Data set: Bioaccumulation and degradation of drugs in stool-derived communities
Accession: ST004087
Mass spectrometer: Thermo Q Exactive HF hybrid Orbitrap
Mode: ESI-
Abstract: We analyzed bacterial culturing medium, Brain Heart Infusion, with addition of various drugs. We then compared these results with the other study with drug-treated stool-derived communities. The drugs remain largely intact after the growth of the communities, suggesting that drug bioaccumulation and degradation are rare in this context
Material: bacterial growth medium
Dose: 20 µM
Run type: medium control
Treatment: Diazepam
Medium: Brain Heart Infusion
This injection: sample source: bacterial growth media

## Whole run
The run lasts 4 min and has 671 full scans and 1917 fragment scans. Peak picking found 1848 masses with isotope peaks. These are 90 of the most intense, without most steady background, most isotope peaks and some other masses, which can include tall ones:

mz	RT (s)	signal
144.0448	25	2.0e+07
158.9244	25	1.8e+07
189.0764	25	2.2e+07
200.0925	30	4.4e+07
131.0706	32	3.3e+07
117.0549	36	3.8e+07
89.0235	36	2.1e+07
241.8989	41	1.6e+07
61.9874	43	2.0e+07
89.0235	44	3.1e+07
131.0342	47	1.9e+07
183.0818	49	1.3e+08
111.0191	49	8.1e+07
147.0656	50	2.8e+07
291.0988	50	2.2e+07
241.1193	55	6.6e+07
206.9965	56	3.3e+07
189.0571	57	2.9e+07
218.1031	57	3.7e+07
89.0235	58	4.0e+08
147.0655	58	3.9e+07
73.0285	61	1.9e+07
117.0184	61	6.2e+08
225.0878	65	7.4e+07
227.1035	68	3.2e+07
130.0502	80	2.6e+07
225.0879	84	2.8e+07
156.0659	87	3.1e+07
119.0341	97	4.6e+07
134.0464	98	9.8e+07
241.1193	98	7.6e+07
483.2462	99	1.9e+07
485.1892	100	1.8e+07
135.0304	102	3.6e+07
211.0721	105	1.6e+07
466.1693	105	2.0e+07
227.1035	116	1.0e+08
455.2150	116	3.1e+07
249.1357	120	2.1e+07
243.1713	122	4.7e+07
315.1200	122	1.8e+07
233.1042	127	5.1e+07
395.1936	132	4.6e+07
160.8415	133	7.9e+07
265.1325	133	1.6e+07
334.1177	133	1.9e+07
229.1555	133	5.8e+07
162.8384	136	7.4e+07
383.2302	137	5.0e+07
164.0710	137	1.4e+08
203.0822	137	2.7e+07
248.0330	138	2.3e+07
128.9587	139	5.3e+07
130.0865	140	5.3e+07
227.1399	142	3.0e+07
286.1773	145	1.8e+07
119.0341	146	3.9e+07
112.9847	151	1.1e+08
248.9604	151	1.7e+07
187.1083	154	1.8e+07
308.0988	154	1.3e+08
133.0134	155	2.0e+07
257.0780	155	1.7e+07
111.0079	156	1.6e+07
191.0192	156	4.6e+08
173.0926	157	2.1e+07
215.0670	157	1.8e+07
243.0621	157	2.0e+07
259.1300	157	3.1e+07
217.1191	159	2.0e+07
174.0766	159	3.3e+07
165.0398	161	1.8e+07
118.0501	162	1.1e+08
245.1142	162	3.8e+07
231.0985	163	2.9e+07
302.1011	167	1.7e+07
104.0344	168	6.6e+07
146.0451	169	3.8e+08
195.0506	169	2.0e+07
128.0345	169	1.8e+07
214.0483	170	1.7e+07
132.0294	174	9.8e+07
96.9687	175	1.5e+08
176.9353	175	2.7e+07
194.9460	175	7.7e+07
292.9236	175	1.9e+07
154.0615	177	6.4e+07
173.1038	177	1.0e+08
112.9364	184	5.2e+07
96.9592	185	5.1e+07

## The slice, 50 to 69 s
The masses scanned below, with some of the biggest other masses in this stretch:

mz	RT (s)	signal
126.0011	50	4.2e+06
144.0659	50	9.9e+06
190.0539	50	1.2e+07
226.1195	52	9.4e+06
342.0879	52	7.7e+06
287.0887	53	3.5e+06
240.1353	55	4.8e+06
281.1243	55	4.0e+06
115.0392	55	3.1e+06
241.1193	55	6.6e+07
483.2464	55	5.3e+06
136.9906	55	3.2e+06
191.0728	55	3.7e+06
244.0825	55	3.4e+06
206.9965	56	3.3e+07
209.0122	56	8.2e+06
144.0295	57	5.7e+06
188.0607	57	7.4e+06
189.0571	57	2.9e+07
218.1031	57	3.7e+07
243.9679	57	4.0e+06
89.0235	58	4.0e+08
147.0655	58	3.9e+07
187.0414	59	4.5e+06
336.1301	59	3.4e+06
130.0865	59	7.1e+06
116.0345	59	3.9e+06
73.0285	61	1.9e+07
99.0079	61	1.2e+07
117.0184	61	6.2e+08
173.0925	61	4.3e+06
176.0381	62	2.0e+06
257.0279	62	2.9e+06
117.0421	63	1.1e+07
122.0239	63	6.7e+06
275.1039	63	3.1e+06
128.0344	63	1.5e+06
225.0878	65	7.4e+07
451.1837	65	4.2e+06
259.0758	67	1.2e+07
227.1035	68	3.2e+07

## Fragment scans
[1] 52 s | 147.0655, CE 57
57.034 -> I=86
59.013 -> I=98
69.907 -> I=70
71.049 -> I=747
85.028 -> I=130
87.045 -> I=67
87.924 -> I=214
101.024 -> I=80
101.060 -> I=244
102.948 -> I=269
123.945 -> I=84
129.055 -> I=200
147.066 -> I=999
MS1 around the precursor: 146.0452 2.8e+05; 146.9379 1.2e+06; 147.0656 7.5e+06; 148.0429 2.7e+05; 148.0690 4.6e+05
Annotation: The ion is C6H11O4-. Confidence 1.00.
Peaks: 147.066 = C6H11O4- precursor; 129.055 = C6H9O3-; 101.060 = C5H9O2-; 101.024 = C4H5O3-; 87.045 = C4H7O2-; 85.028 = C4H5O2-; 71.049 = C4H7O-; 59.013 = C2H3O2-; 57.034 = C3H5O-

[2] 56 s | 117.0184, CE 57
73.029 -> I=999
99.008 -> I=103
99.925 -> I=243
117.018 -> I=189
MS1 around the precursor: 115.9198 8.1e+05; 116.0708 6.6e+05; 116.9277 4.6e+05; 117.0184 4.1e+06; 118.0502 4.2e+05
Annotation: The ion is C4H5O4-. Confidence 1.00.
Peaks: 117.018 = C4H5O4- precursor; 99.008 = C4H3O3-; 73.029 = C3H5O2-

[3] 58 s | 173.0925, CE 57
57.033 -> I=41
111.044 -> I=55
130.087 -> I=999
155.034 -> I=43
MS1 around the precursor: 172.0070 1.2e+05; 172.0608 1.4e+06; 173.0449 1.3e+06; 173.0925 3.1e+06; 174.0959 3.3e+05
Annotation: Likely formula C7H14N2O3 ([M-H]-, ion C7H13N2O3-). Confidence 0.98. Class: Carboxylic acids and derivatives.
Peaks: 130.087 = C6H12NO2-; 111.044 = C6H7O2-; 57.033 = C3H5O-
Chance of each structure for C7H14N2O3 [M-H]-: CC(C)CC(NC(N)=O)C(=O)O 0.19; 2-(carbamoylamino)-3-methylpentanoic acid, CCC(C)C(NC(N)=O)C(=O)O 0.15; not listed 0.66

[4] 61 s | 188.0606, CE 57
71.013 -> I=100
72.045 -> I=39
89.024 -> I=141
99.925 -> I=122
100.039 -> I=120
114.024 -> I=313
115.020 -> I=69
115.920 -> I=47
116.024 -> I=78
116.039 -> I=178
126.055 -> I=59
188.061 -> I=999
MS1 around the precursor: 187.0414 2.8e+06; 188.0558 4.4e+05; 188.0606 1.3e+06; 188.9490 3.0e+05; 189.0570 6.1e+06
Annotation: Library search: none. Formula: undetermined. Fragments with one fitting formula: 72.045 C3H6NO-.

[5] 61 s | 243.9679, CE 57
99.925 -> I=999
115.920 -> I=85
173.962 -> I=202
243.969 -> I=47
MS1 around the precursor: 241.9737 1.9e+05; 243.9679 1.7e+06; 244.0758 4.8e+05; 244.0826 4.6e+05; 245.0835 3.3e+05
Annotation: Reads as inorganic or metal-containing ion. Confidence 0.80.

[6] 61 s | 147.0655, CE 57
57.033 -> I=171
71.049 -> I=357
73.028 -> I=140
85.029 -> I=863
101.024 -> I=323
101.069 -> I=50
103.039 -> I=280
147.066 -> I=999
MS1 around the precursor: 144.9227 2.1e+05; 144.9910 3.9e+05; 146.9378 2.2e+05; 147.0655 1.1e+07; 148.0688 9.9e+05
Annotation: The ion is C6H11O4-. Confidence 1.00.
Peaks: 147.066 = C6H11O4- precursor; 103.039 = C4H7O3-; 101.024 = C4H5O3-; 85.029 = C4H5O2-; 73.028 = C3H5O2-; 71.049 = C4H7O-; 57.033 = C3H5O-

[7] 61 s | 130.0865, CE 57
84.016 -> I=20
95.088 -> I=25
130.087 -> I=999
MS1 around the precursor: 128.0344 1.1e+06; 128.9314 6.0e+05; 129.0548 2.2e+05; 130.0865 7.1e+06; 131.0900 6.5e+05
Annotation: Ion formula probably C6H12NO2-. This scan alone may not settle the call.

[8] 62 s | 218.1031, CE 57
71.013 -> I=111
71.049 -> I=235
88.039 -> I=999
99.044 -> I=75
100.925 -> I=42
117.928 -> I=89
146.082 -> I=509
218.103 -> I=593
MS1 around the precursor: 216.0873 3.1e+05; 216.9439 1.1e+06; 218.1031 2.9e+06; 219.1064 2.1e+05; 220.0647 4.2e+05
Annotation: [M-H]- of pantothenic acid (C9H17NO5); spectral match. CC(C)(CO)C(O)C(=O)NCCC(=O)O. Compound class: Organic oxygen compounds > Organooxygen compounds.
Peaks: 218.103 = C9H16NO5- precursor; 146.082 = C6H12NO3- (*NC(=O)C(O)C(C)(C)CO); 99.044 = C5H7O2-; 88.039 = C3H6NO2-; 71.049 = C4H7O- (*C(C)(C)CO); 71.013 = C3H3O2-

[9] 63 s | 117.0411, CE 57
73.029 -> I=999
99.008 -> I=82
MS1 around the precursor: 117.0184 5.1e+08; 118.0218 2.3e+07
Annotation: Ion formula probably C2H5N4O2-. This scan alone may not settle the call. Confidence 0.75. The spectrum may be mixed.
Chance of each structure for C2H6N4O2 [M-H]-: Biurea, NC(=O)NNC(N)=O 0.18; not listed 0.82

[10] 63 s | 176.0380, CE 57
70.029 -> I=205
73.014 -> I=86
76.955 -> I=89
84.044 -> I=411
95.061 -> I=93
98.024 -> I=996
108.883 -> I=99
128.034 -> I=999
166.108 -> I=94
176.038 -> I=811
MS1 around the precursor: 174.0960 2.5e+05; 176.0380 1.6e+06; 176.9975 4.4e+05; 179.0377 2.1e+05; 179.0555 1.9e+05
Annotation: Likely N-formyl-l-methionine, CSCCC(NC=O)C(=O)O (C6H11NO3S, [M-H]-). Confidence 0.73. Class: Carboxylic acids and derivatives.
Peaks: 176.038 = C6H10NO3S- precursor; 128.034 = C5H6NO3-; 98.024 = C4H4NO2-; 84.044 = C4H6NO-; 70.029 = C3H4NO-
Chance of each structure for C6H11NO3S [M-H]-: N-formyl-l-methionine, CSCCC(NC=O)C(=O)O 0.73; not listed 0.27

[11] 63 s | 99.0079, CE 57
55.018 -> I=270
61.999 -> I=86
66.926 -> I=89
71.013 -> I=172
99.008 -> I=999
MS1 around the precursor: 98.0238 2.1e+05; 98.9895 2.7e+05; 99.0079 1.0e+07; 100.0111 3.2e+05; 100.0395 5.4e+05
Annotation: Elutes with scan 2, whose fragments include this mass, so it may be a piece formed before the scan. From this scan alone: Likely formula C4H4O3 ([M-H]-, ion C4H3O3-). Confidence 0.83.
Peaks: 99.008 = C4H3O3- precursor; 71.013 = C3H3O2-; 55.018 = C3H3O-
Chance of each structure for C4H4O3 [M-H]-: Succinic anhydride, O=C1CCC(=O)O1 0.16; not listed 0.84

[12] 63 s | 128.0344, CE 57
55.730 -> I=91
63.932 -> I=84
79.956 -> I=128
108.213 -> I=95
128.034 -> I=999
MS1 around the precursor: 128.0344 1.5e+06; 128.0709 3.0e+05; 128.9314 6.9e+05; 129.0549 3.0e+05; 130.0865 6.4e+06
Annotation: The ion is C5H6NO3-. Possibly formed in the source.

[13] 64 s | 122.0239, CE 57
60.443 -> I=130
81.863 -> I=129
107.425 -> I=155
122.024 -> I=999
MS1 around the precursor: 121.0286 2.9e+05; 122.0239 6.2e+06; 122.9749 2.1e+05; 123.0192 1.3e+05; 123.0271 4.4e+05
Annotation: Ion formula probably C6H4NO2-. This scan alone may not settle the call.

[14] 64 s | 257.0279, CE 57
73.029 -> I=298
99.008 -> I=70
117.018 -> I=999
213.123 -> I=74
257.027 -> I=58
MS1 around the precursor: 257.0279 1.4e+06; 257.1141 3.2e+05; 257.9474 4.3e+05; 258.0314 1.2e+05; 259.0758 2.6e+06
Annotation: Ion formula probably C10H9O8-. This scan alone may not settle the call. Confidence 0.67.
Peaks: 257.027 = C10H9O8- precursor; 117.018 = C4H5O4-; 99.008 = C4H3O3-; 73.029 = C3H5O2-

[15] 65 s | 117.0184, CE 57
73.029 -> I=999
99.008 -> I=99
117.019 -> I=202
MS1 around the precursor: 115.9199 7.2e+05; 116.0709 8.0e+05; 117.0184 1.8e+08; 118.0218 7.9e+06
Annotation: Likely Succinic acid, O=C(O)CCC(=O)O (C4H6O4, [M-H]-). Confidence 0.72.
Peaks: 117.019 = C4H5O4- precursor; 99.008 = C4H3O3-; 73.029 = C3H5O2-
Chance of each structure for C4H6O4 [M-H]-: Succinic acid, O=C(O)CCC(=O)O 0.72; not listed 0.28

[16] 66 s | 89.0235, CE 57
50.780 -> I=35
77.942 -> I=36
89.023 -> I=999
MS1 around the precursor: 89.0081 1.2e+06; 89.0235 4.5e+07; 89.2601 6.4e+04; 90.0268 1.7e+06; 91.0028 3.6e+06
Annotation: The ion is C3H5O3-. This scan alone may not settle the call.

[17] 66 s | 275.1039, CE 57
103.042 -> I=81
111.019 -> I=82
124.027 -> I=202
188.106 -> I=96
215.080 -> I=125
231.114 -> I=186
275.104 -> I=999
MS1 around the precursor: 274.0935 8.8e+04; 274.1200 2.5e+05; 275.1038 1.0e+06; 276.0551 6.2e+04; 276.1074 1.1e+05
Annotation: Ion formula probably C14H15N2O4-. This scan alone may not settle the call. Confidence 0.76.
Peaks: 275.104 = C14H15N2O4- precursor; 231.114 = C13H15N2O2-; 215.080 = C12H11N2O2-; 188.106 = C12H14NO-; 111.019 = C4H3N2O2-

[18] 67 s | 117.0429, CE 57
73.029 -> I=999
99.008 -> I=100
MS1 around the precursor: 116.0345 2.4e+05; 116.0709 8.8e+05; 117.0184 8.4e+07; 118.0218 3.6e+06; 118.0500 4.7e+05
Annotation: Reads as multiply charged ion. This ion alone may not settle the call. Confidence 0.90. The spectrum may be mixed.

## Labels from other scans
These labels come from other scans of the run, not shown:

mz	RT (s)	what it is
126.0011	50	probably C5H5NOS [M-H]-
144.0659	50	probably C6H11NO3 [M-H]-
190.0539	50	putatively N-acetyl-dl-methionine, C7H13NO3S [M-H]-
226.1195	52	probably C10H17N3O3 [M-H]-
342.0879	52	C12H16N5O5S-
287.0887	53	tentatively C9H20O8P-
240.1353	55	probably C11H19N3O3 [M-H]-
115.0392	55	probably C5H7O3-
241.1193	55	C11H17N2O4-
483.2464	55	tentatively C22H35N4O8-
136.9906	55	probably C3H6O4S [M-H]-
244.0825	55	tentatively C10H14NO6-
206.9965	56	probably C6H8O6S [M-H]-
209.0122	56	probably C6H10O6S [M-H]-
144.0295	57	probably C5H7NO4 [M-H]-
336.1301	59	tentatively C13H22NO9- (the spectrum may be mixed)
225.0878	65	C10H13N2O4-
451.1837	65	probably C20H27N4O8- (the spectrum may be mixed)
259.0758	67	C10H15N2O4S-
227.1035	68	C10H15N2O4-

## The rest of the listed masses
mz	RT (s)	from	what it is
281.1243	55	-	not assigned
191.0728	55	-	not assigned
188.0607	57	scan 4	not assigned
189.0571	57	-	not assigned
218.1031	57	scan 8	putatively pantothenic acid, C9H17NO5 [M-H]-
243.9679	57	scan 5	probably an inorganic or metal-containing ion
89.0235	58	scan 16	probably C3H5O3-
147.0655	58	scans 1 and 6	C6H11O4-
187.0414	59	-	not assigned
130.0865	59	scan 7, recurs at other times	tentatively C6H12NO2- (perhaps background, or a peak's tail)
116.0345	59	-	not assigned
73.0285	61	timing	probably an in-source fragment of the molecule that gives 117.0184 (likely Succinic acid)
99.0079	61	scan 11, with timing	C4H3O3-, probably an in-source fragment of the molecule that gives 117.0184 (likely Succinic acid)
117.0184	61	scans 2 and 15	likely Succinic acid, C4H6O4 [M-H]-
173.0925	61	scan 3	probably C7H14N2O3 [M-H]-
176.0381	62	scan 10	likely N-formyl-l-methionine, C6H11NO3S [M-H]-
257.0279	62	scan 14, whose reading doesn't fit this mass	not assigned
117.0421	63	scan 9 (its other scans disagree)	tentatively C2H5N4O2- (the spectrum may be mixed)
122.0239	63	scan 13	tentatively C6H4NO2-
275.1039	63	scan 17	tentatively C14H15N2O4-
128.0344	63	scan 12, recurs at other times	probably C5H6NO3- (perhaps background, or a peak's tail)

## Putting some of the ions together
- At 61 s, 3 masses probably come from one molecule, likely Succinic acid (C4H6O4): 117.0184 [M-H]-, 73.0285 fragment and 99.0079 fragment.